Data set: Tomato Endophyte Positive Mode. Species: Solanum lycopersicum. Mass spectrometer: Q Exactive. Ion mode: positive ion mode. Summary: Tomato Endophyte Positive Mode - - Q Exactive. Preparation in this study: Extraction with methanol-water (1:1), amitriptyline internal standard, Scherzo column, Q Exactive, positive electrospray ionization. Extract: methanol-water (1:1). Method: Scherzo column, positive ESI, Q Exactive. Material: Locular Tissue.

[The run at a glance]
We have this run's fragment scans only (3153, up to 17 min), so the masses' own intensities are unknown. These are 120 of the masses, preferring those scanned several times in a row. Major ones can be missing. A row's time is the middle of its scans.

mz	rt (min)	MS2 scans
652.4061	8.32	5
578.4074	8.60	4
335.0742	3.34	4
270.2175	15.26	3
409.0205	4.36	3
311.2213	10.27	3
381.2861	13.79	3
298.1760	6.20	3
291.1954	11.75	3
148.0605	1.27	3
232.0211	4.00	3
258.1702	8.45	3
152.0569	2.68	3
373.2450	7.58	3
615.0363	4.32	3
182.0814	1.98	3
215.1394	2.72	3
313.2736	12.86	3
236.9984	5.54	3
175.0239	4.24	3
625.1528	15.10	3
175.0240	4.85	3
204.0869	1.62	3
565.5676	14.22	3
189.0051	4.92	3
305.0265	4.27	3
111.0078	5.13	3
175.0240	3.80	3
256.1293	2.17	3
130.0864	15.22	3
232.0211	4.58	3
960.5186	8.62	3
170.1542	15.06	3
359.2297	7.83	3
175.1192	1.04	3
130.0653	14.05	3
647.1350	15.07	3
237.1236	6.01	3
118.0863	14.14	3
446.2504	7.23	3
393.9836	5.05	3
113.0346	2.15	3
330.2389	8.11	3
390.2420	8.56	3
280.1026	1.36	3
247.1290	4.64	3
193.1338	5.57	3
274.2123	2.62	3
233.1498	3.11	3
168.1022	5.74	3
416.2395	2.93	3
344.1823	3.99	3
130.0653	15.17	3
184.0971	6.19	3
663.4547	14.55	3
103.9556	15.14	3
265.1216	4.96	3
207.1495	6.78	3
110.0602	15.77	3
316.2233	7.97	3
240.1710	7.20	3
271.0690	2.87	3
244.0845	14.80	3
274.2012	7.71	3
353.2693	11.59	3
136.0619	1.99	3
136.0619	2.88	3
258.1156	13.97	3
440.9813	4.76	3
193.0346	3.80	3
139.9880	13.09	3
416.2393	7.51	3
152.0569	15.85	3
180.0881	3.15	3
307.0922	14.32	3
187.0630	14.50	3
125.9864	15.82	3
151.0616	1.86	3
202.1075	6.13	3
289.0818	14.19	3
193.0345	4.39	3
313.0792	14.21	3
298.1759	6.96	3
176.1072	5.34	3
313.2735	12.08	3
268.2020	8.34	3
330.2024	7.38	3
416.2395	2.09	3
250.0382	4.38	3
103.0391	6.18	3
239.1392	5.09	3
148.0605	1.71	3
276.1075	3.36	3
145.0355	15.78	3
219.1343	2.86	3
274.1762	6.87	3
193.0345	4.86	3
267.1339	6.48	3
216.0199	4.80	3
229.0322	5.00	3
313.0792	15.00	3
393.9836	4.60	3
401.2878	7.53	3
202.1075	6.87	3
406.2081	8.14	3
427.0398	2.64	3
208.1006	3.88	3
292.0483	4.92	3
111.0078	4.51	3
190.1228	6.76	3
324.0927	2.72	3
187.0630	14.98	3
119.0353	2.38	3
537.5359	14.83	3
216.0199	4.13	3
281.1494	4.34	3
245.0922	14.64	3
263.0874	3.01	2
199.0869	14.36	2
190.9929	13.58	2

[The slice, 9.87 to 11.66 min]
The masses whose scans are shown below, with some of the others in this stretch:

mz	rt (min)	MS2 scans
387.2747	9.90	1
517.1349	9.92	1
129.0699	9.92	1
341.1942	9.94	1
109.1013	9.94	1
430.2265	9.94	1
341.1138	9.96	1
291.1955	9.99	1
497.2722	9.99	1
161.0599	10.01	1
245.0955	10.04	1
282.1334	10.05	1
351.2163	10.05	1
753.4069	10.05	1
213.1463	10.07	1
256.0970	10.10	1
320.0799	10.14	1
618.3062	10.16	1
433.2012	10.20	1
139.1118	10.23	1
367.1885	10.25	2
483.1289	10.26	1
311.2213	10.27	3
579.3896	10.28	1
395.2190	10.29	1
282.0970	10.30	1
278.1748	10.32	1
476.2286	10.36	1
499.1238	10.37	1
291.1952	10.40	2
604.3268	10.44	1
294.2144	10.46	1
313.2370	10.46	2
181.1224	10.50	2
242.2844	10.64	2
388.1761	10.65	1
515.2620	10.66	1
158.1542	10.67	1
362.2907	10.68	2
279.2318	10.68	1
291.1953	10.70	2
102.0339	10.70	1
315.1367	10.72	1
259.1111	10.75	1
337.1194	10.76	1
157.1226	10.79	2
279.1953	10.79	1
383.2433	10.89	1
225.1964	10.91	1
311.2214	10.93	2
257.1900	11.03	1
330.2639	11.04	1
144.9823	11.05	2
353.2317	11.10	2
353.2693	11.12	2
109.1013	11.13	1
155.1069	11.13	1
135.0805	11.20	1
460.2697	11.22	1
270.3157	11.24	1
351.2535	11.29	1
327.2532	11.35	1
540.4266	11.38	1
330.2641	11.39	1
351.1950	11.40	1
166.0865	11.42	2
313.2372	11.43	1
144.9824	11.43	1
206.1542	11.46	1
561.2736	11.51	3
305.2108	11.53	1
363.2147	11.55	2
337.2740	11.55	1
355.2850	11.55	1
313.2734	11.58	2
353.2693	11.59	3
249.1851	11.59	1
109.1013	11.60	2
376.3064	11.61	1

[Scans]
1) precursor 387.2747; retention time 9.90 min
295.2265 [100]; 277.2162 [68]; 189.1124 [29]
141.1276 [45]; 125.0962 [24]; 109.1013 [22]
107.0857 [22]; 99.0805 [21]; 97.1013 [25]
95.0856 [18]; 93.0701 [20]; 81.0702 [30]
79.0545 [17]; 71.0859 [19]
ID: Ion C21H39O6+, likely [M+H]+ of C21H38O6; structure open.
Peak formulas, by exact mass: 71.0859 = C5H11+; 79.0545 = C6H7+; 81.0702 = C6H9+; 93.0701 = C7H9+; 95.0856 = C7H11+; 97.1013 = C7H13+; 99.0805 = C6H11O+; 107.0857 = C8H11+; 109.1013 = C8H13+; 125.0962 = C8H13O+; 141.1276 = C9H17O+; 189.1124 = C9H17O4+ loss of C12H22O2; 277.2162 = C18H29O2+; 295.2265 = C18H31O3+ loss of C3H8O3

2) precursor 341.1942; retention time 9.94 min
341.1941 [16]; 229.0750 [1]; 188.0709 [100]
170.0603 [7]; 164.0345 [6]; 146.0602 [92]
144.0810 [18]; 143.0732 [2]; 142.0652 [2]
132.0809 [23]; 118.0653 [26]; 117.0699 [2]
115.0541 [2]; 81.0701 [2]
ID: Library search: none. No formula scored well. By mass alone: 144.0810 C10H10N+, 132.0809 C9H10N+, 118.0653 C8H8N+.

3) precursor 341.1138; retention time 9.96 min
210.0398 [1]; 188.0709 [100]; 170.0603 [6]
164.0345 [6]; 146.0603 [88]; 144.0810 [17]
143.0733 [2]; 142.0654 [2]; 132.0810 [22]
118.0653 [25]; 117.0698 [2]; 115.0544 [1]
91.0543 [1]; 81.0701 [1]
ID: Ion C18H17N2O5+, likely [M+H]+ of C18H16N2O5; structure open. Class: Carboxylic acids and derivatives.
Possible structures for C18H16N2O5 [M+H]+ (probability): 21% O=C(O)c1ccc(O)c(NC(Cc2c[nH]c3ccccc23)C(=O)O)c1; 79% something else
Peak formulas, by exact mass: 118.0653 = C8H8N+; 132.0810 = C9H10N+; 144.0810 = C10H10N+ loss of C8H7NO5; 146.0603 = C9H8NO+ loss of C9H9NO4; 164.0345 = C8H6NO3+ loss of C10H11NO2; 170.0603 = C11H8NO+ loss of C7H9NO4; 188.0709 = C11H10NO2+ loss of C7H7NO3

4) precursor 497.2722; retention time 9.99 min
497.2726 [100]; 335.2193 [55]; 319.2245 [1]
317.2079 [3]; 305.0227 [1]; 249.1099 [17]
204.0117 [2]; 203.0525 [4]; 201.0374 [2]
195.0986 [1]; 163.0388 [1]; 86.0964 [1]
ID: Ion C24H42NaO9+, likely [M+Na]+ of C24H42O9; structure open.
Peak formulas, by exact mass: 203.0525 = C6H12NaO6+; 249.1099 = C12H18NaO4+; 317.2079 = C18H30NaO3+ loss of C6H12O6; 335.2193 = C18H32NaO4+ loss of C6H10O5; 497.2726 = C24H42NaO9+ (precursor)

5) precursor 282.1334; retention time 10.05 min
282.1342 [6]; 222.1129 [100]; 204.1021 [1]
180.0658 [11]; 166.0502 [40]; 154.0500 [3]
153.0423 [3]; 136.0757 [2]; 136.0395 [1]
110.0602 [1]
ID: Ion formula probably C14H20NO5+. Class: Carboxylic acids and derivatives.
Peak formulas, by exact mass: 166.0502 = C8H8NO3+ loss of C6H12O2; 180.0658 = C9H10NO3+ loss of C5H10O2; 222.1129 = C12H16NO3+ loss of C2H4O2; 282.1342 = C14H20NO5+ (precursor)

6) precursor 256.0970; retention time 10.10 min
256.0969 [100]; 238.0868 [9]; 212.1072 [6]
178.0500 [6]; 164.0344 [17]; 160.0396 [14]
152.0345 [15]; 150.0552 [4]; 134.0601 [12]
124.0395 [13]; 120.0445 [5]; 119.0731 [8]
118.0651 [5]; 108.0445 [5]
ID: The ion is C15H14NO3+.
Peak formulas, by exact mass: 108.0445 = C6H6NO+ loss of C9H8O2; 118.0651 = C8H8N+ loss of C7H6O3; 119.0731 = C8H9N+•; 120.0445 = C7H6NO+ loss of C8H8O2; 124.0395 = C6H6NO2+ loss of C9H8O; 134.0601 = C8H8NO+ loss of C7H6O2; 150.0552 = C8H8NO2+ loss of C7H6O; 152.0345 = C7H6NO3+ loss of C8H8; 160.0396 = C9H6NO2+ loss of C6H8O; 164.0344 = C8H6NO3+ loss of C7H8; 178.0500 = C9H8NO3+ loss of C6H6; 212.1072 = C14H14NO+ loss of CO2; 238.0868 = C15H12NO2+ loss of H2O; 256.0969 = C15H14NO3+ (precursor)

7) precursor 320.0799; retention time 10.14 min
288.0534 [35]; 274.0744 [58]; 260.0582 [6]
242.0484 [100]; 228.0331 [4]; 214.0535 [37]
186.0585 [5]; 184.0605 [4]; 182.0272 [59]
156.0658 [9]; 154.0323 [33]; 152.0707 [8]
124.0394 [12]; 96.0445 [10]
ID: Ion C12H18NO7S+, likely [M+H]+ of C12H17NO7S; structure open. Class: Carboxylic acids and derivatives.
Peak formulas, by exact mass: 96.0445 = C5H6NO+; 124.0394 = C6H6NO2+ loss of C6H12O5S; 152.0707 = C8H10NO2+ loss of C4H8O5S; 154.0323 = C7H8NOS+ loss of C5H10O6; 156.0658 = C7H10NO3+ loss of C5H8O4S; 182.0272 = C8H8NO2S+ loss of C4H10O5; 186.0585 = C8H12NO2S+ loss of C4H6O5; 214.0535 = C9H12NO3S+ loss of C3H6O4; 228.0331 = C9H10NO4S+ loss of C3H8O3; 242.0484 = C10H12NO4S+ loss of C2H6O3; 260.0582 = C10H14NO5S+ loss of C2H4O2; 274.0744 = C11H16NO5S+ loss of CH2O2; 288.0534 = C11H14NO6S+ loss of CH4O

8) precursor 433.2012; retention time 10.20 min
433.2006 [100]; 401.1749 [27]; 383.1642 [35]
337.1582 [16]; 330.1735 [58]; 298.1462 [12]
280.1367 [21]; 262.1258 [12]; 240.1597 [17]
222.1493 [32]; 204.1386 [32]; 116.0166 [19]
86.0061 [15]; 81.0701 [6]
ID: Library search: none. Ranked ion formulas (unconfirmed): C19H33N2O7S+ 0.19. Losses from the precursor: CH4O to 401.1749. By mass alone: 81.0701 C6H9+.

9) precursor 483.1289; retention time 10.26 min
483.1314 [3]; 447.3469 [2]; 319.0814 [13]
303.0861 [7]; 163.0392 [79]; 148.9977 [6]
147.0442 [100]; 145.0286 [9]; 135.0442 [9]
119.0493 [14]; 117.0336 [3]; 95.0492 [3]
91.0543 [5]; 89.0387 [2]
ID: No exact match. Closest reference: 4-Caffeoyl-5-feruloylquinic acid, COc1cc(C=CC(=O)OC2CC(O)(C(=O)O)CC(O)C2OC(=O)C=Cc2ccc(O)c(O)c2)ccc1O ([M+H-H2O]+ 513.1391), shifted by -30.0106 (-CH2O). Ion formula C25H23O10+. The scaffold is a hypothesis.
Peak formulas, by exact mass: 89.0387 = C7H5+; 117.0336 = C8H5O+; 135.0442 = C8H7O2+; 145.0286 = C9H5O2+; 147.0442 = C9H7O2+; 163.0392 = C9H7O3+; 303.0861 = C16H15O6+ loss of C9H8O4; 319.0814 = C16H15O7+ loss of C9H8O3; 483.1314 = C25H23O10+ (precursor)

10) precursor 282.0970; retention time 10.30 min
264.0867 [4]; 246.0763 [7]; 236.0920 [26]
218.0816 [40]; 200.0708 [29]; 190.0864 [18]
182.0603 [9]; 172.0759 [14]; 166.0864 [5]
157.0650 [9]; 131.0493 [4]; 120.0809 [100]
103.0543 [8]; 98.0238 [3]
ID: Ion C13H16NO6+, likely [M+H]+ of C13H15NO6; structure open. Class: Carboxylic acids and derivatives.
Possible structures for C13H15NO6 [M+H]+ (probability): 15% O=C(O)CC(O)C(=O)NC(Cc1ccccc1)C(=O)O (in silico); 7% O=C(CC(O)C(=O)O)NC(Cc1ccccc1)C(=O)O (in silico); 78% something else
Peak formulas, by exact mass: 103.0543 = C8H7+ loss of C5H9NO6; 120.0809 = C8H10N+ loss of C5H6O6; 131.0493 = C9H7O+ loss of C4H9NO5; 157.0650 = C11H9O+ loss of C2H7NO5; 166.0864 = C9H12NO2+ loss of C4H4O4; 172.0759 = C11H10NO+ loss of C2H6O5; 182.0603 = C12H8NO+; 190.0864 = C11H12NO2+ loss of C2H4O4; 200.0708 = C12H10NO2+; 218.0816 = C12H12NO3+ loss of CH2O2 + H2O; 236.0920 = C12H14NO4+ loss of CH2O2; 246.0763 = C13H12NO4+ loss of 2 H2O; 264.0867 = C13H14NO5+ loss of H2O

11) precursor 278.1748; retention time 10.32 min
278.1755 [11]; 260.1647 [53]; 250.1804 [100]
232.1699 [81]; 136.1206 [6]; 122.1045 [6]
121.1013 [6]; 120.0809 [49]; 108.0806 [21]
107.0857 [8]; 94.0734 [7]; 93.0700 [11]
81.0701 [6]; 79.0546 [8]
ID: Ion C16H24NO3+, likely [M+H]+ of C16H23NO3; structure open.
Peak formulas, by exact mass: 79.0546 = C6H7+ loss of C10H17NO3; 81.0701 = C6H9+ loss of C10H15NO3; 93.0700 = C7H9+ loss of C9H15NO3; 107.0857 = C8H11+ loss of C8H13NO3; 108.0806 = C7H10N+ loss of C9H14O3; 120.0809 = C8H10N+ loss of C8H14O3; 121.1013 = C9H13+ loss of C7H11NO3; 232.1699 = C15H22NO+ loss of CH2O2; 250.1804 = C15H24NO2+ loss of CO; 260.1647 = C16H22NO2+ loss of H2O; 278.1755 = C16H24NO3+ (precursor)

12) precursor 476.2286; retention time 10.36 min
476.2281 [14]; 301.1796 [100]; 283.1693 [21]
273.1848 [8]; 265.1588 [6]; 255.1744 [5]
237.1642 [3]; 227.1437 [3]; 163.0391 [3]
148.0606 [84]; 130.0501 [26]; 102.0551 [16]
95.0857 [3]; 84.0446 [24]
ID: The ion is C25H34NO8+.
Peak formulas, by exact mass: 84.0446 = C4H6NO+; 102.0551 = C4H8NO2+; 130.0501 = C5H8NO3+; 148.0606 = C5H10NO4+; 255.1744 = C18H23O+; 265.1588 = C19H21O+; 273.1848 = C18H25O2+; 283.1693 = C19H23O2+ loss of C6H11NO6; 301.1796 = C19H25O3+ loss of C6H9NO5; 476.2281 = C25H34NO8+ (precursor)

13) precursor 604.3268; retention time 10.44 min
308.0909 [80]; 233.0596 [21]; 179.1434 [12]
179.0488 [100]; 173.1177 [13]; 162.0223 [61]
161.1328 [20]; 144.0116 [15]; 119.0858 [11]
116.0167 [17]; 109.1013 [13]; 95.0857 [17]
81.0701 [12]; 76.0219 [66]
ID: Ion formula probably C28H50N3O9S+. Class: Carboxylic acids and derivatives.
Peak formulas, by exact mass: 76.0219 = C2H6NS+; 81.0701 = C6H9+; 95.0857 = C7H11+; 109.1013 = C8H13+; 116.0167 = C4H6NOS+; 119.0858 = C9H11+; 144.0116 = C5H6NO2S+; 161.1328 = C12H17+; 162.0223 = C5H8NO3S+; 173.1177 = C9H17O3+; 179.1434 = C12H19O+

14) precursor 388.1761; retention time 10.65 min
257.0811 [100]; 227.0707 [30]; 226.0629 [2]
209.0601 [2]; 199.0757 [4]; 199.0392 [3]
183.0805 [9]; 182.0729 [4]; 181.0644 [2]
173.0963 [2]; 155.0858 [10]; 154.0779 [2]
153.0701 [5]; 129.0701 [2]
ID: The ion is C21H26NO6+.
Peak formulas, by exact mass: 153.0701 = C12H9+; 155.0858 = C12H11+; 183.0805 = C13H11O+; 227.0707 = C14H11O3+ loss of C7H15NO3; 257.0811 = C15H13O4+ loss of C6H13NO2

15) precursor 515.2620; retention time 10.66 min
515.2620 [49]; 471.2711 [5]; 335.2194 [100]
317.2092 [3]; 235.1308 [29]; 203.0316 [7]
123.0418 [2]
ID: Ion C27H40NaO8+, likely [M+Na]+ of C27H40O8; structure open.
Peak formulas, by exact mass: 203.0316 = C9H8NaO4+; 235.1308 = C12H20NaO3+; 335.2194 = C18H32NaO4+ loss of C9H8O4; 471.2711 = C26H40NaO6+ loss of CO2; 515.2620 = C27H40NaO8+ (precursor)

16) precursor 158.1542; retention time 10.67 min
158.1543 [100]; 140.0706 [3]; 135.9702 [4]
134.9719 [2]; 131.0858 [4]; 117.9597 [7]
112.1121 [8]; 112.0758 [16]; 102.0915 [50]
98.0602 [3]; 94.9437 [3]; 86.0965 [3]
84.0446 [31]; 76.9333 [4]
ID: Ion C9H20NO+, likely [M+H]+ of C9H19NO; structure open.
Peak formulas, by exact mass: 86.0965 = C5H12N+ loss of C4H8O; 102.0915 = C5H12NO+ loss of C4H8; 112.1121 = C7H14N+ loss of C2H6O; 158.1543 = C9H20NO+ (precursor)

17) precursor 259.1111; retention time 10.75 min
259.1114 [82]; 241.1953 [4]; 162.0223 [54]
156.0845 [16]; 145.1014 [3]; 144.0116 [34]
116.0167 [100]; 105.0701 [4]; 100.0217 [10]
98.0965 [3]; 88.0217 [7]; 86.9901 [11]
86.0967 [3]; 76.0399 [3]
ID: Ion C11H19N2O3S+, likely [M+H]+ of C11H18N2O3S; structure open. Class: Carboxylic acids and derivatives.
Possible structures for C11H18N2O3S [M+H]+ (probability): 19% CCCCCC1=NC(C(=O)NCC(=O)O)CS1 (in silico); 81% something else
Peak formulas, by exact mass: 86.9901 = C3H3OS+ loss of C8H16N2O2; 88.0217 = C3H6NS+ loss of C8H13NO3; 100.0217 = C4H6NS+ loss of C7H13NO3; 105.0701 = C8H9+ loss of C3H10N2O3S; 116.0167 = C4H6NOS+ loss of C7H13NO2; 144.0116 = C5H6NO2S+ loss of C6H13NO; 156.0845 = C8H14NS+ loss of C3H5NO3; 162.0223 = C5H8NO3S+ loss of C6H11N; 259.1114 = C11H19N2O3S+ (precursor)

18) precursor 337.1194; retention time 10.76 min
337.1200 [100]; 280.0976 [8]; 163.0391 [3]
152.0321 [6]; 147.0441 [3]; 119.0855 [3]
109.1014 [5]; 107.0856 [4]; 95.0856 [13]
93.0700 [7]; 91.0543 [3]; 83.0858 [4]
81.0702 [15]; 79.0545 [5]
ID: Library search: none. Ranked ion formulas (unconfirmed): C19H17N2O4+ 0.35. By mass alone: 119.0855 C9H11+, 109.1014 C8H13+, 107.0856 C8H11+, 95.0856 C7H11+, 93.0700 C7H9+, 91.0543 C7H7+, 83.0858 C6H11+, 81.0702 C6H9+, 79.0545 C6H7+. Often a marker: 91.0543 (benzyl or tropylium); isomers are possible.

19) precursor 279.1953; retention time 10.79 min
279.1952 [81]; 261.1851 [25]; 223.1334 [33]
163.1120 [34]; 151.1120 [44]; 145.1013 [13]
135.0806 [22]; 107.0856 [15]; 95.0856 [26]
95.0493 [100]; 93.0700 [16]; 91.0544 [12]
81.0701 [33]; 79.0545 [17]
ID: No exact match. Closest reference: FA 18:3;O2 ([M+H-H2O]+ 293.2111), shifted by -14.0157 (-CH2). Ion formula C17H27O3+. The formula is firmer than the structure.
Peak formulas, by exact mass: 79.0545 = C6H7+; 81.0701 = C6H9+ loss of C11H18O3; 91.0544 = C7H7+ loss of C10H20O3; 93.0700 = C7H9+ loss of C10H18O3; 95.0493 = C6H7O+ loss of C11H20O2; 95.0856 = C7H11+ loss of C10H16O3; 107.0856 = C8H11+ loss of C9H16O3; 135.0806 = C9H11O+ loss of C8H16O2; 145.1013 = C11H13+ loss of C6H14O3; 151.1120 = C10H15O+ loss of C7H12O2; 163.1120 = C11H15O+ loss of C6H12O2; 223.1334 = C13H19O3+ loss of C4H8; 261.1851 = C17H25O2+ loss of H2O; 279.1952 = C17H27O3+ (precursor)

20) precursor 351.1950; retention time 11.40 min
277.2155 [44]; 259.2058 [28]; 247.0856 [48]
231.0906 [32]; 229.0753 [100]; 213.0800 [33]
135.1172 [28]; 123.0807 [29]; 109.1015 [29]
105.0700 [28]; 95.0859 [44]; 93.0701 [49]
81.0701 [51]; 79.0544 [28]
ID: Ion formula probably C18H32KO4+. Another ion of the same compound would help confirm this.
Peak formulas, by exact mass: 79.0544 = C6H7+; 81.0701 = C6H9+; 93.0701 = C7H9+; 95.0859 = C7H11+; 105.0700 = C8H9+; 109.1015 = C8H13+; 123.0807 = C8H11O+; 135.1172 = C10H15+; 259.2058 = C18H27O+; 277.2155 = C18H29O2+

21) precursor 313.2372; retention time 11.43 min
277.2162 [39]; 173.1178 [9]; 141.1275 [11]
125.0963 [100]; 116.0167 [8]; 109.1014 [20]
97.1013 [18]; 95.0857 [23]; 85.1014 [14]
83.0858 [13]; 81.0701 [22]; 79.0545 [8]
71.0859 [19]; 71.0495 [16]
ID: Tentatively the lipid FA 18:2;O2 (C18H32O4, [M+H]+).
Peak formulas, by exact mass: 71.0495 = C4H7O+; 71.0859 = C5H11+; 79.0545 = C6H7+; 81.0701 = C6H9+; 83.0858 = C6H11+; 85.1014 = C6H13+; 95.0857 = C7H11+; 97.1013 = C7H13+; 109.1014 = C8H13+; 125.0963 = C8H13O+ loss of C10H20O3; 141.1275 = C9H17O+ loss of C9H16O3; 173.1178 = C9H17O3+ loss of C9H16O; 277.2162 = C18H29O2+ loss of 2 H2O

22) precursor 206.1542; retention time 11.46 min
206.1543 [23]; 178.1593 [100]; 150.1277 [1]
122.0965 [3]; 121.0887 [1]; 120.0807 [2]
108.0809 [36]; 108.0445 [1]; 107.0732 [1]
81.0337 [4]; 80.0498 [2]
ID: Ion C13H20NO+, likely [M+H]+ of C13H19NO; structure open.
Peak formulas, by exact mass: 108.0809 = C7H10N+ loss of C6H10O; 178.1593 = C12H20N+ loss of CO; 206.1543 = C13H20NO+ (precursor)

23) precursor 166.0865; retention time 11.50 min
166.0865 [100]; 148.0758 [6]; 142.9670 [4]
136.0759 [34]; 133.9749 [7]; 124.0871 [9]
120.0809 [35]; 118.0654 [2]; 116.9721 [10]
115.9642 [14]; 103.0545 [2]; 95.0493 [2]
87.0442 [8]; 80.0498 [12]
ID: Ion C9H12NO2+, likely [M+H]+ of C9H11NO2; structure open.
Possible structures for C9H11NO2 [M+H]+ (probability): 18% Phenylalanine, NC(Cc1ccccc1)C(=O)O; 3% 3-(hydroxymethyl)-6,7-dihydro-5H-indolizin-8-one, O=C1CCCn2c(CO)ccc21; 79% something else
Peak formulas, by exact mass: 80.0498 = C5H6N+ loss of C4H6O2; 87.0442 = C4H7O2+ loss of C5H5N; 95.0493 = C6H7O+ loss of C3H5NO; 103.0545 = C8H7+ loss of CH5NO2; 118.0654 = C8H8N+ loss of CH4O2; 120.0809 = C8H10N+ loss of CH2O2; 136.0759 = C8H10NO+ loss of CH2O; 148.0758 = C9H10NO+ loss of H2O; 166.0865 = C9H12NO2+ (precursor)

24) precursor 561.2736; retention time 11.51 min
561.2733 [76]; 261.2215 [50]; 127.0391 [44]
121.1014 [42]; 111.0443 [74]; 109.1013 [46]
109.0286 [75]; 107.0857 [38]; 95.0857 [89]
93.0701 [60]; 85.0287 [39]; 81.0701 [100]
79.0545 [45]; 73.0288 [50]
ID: Ion formula probably C27H45O10S+.
Peak formulas, by exact mass: 73.0288 = C3H5O2+; 79.0545 = C6H7+; 81.0701 = C6H9+; 85.0287 = C4H5O2+; 93.0701 = C7H9+; 95.0857 = C7H11+; 107.0857 = C8H11+; 109.0286 = C6H5O2+; 109.1013 = C8H13+; 111.0443 = C6H7O2+; 121.1014 = C9H13+; 127.0391 = C6H7O3+; 261.2215 = C18H29O+; 561.2733 = C27H45O10S+ (precursor)

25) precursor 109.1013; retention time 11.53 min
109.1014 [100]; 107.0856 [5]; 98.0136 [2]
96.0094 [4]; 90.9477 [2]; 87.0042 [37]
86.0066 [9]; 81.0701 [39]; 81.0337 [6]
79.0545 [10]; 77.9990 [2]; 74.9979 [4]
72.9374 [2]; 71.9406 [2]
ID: The ion is C8H13+. May be an in-source fragment.

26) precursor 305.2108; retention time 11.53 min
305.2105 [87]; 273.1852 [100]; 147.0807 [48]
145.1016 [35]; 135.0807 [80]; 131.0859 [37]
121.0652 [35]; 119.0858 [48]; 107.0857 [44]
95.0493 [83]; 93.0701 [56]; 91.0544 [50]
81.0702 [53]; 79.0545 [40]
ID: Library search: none. No formula scored well. Losses from the precursor: CH4O to 273.1852. By mass alone: 145.1016 C11H13+, 135.0807 C9H11O+, 131.0859 C10H11+, 121.0652 C8H9O+, 119.0858 C9H11+, 107.0857 C8H11+, 95.0493 C6H7O+, 93.0701 C7H9+, 91.0544 C7H7+, 81.0702 C6H9+, 79.0545 C6H7+. Often a marker: 91.0544 (benzyl or tropylium); isomers are possible.

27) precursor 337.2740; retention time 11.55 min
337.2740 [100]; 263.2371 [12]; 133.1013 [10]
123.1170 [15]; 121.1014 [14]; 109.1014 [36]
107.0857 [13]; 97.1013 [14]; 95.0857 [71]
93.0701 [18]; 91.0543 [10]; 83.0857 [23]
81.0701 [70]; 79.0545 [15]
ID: Tentatively the lipid MG 18:2 (C21H38O4, [M+H-H2O]+).
Peak formulas, by exact mass: 79.0545 = C6H7+; 81.0701 = C6H9+; 83.0857 = C6H11+; 91.0543 = C7H7+; 93.0701 = C7H9+; 95.0857 = C7H11+; 97.1013 = C7H13+; 107.0857 = C8H11+; 109.1014 = C8H13+; 121.1014 = C9H13+; 123.1170 = C9H15+; 133.1013 = C10H13+; 263.2371 = C18H31O+ loss of C3H6O2; 337.2740 = C21H37O3+ (precursor)

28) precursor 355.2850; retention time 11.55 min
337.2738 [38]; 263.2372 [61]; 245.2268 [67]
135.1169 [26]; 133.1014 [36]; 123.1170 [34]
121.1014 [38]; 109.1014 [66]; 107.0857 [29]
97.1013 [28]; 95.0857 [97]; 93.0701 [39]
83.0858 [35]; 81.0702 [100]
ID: Comes out with scan 27, and the two masses fit one molecule, C21H38O4, as [M+H-H2O]+ there and [M+H]+ here. That would make the ion C21H39O4+.
Peak formulas, by exact mass: 81.0702 = C6H9+; 83.0858 = C6H11+; 93.0701 = C7H9+; 95.0857 = C7H11+; 97.1013 = C7H13+; 107.0857 = C8H11+; 109.1014 = C8H13+; 121.1014 = C9H13+; 123.1170 = C9H15+; 133.1014 = C10H13+; 135.1169 = C10H15+; 245.2268 = C18H29+; 263.2372 = C18H31O+ loss of C3H8O3; 337.2738 = C21H37O3+ loss of H2O

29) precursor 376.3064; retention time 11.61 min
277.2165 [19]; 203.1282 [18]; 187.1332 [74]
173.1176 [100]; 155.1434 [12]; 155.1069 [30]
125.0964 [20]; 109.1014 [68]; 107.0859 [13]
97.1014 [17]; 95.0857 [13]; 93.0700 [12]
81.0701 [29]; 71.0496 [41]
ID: Ion C20H42NO5+, likely [M+NH4]+ of C20H38O5; structure open. Class: Fatty Acyls.
Peak formulas, by exact mass: 71.0496 = C4H7O+; 81.0701 = C6H9+; 93.0700 = C7H9+; 95.0857 = C7H11+; 97.1014 = C7H13+; 107.0859 = C8H11+; 109.1014 = C8H13+; 125.0964 = C8H13O+; 155.1069 = C9H15O2+; 155.1434 = C10H19O+; 173.1176 = C9H17O3+; 187.1332 = C10H19O3+ loss of C10H23NO2; 203.1282 = C10H19O4+ loss of C10H23NO; 277.2165 = C18H29O2+

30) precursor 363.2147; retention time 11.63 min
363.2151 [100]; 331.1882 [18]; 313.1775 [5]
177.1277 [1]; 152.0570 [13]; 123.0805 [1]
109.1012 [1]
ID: Ion formula probably C19H32NaO5+. Another ion of the same compound would help confirm this.
Peak formulas, by exact mass: 109.1012 = C8H13+; 123.0805 = C8H11O+; 177.1277 = C12H17O+ loss of C7H15NaO4; 331.1882 = C18H28NaO4+ loss of CH4O; 363.2151 = C19H32NaO5+ (precursor)

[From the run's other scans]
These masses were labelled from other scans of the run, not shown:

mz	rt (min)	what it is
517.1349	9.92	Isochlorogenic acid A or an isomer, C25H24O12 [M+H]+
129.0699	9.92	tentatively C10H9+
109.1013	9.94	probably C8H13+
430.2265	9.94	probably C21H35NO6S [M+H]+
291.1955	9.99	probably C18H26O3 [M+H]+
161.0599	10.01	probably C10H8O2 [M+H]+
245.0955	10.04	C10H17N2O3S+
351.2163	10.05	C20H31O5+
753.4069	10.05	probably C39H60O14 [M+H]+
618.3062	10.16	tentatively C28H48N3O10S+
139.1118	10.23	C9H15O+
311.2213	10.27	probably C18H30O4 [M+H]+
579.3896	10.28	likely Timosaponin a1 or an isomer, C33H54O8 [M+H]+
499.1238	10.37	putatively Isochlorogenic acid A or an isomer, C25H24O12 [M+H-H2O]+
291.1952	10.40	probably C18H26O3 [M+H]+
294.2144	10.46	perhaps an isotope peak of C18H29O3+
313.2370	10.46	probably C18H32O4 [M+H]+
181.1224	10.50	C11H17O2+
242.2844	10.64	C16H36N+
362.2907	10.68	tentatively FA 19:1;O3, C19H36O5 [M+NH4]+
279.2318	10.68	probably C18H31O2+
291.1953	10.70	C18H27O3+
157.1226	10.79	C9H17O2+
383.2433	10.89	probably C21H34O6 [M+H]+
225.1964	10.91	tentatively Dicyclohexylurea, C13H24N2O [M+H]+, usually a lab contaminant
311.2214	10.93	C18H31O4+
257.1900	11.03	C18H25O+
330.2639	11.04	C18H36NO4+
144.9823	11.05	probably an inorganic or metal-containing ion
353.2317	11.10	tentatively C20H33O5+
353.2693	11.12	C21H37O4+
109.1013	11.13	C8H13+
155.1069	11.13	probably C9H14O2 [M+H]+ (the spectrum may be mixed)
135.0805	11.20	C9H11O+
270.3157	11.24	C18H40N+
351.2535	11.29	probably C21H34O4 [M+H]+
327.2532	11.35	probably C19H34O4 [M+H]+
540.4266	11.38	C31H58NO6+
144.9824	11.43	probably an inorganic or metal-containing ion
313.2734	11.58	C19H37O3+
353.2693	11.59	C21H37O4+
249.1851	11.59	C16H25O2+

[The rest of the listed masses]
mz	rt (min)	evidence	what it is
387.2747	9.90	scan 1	probably C21H38O6 [M+H]+
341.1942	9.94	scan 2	no label
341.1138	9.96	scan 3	probably C18H16N2O5 [M+H]+
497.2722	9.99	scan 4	probably C24H42O9 [M+Na]+
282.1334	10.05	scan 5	tentatively C14H20NO5+
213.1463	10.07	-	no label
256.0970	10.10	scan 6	C15H14NO3+
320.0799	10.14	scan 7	probably C12H17NO7S [M+H]+
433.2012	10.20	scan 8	no label
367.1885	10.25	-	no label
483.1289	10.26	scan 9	C25H23O10+
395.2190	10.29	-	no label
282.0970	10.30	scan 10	probably C13H15NO6 [M+H]+
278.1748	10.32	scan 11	probably C16H23NO3 [M+H]+
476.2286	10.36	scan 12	C25H34NO8+
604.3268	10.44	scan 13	tentatively C28H50N3O9S+
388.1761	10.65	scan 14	C21H26NO6+
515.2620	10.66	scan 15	probably C27H40O8 [M+Na]+
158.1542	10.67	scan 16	probably C9H19NO [M+H]+
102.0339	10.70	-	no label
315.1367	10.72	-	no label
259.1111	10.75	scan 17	probably C11H18N2O3S [M+H]+
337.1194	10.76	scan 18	no label
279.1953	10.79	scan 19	C17H27O3+
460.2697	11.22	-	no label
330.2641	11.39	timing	probably [M+NH4]+ of the molecule that gives 313.2372 (tentatively FA 18:2;O2)
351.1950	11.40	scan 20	tentatively C18H32KO4+
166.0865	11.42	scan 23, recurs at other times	probably C9H11NO2 [M+H]+ (perhaps background, or a peak's tail)
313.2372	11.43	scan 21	tentatively FA 18:2;O2, C18H32O4 [M+H]+
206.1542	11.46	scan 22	probably C13H19NO [M+H]+
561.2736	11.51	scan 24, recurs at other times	tentatively C27H45O10S+ (perhaps background, or a peak's tail)
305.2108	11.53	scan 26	no label
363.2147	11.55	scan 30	tentatively C19H32NaO5+
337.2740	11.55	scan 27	tentatively MG 18:2, C21H38O4 [M+H-H2O]+
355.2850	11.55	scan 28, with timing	probably [M+H]+ of the molecule that gives 337.2740 (tentatively MG 18:2)
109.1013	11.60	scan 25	probably C8H13+
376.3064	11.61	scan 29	probably C20H38O5 [M+NH4]+

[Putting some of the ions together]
- At 11.43 min, 2 masses probably come from one molecule, tentatively FA 18:2;O2 (C18H32O4): 313.2372 [M+H]+ and 330.2641 [M+NH4]+.
- At 11.55 min, 2 masses probably come from one molecule, tentatively MG 18:2 (C21H38O4): 337.2740 [M+H-H2O]+ and 355.2850 [M+H]+.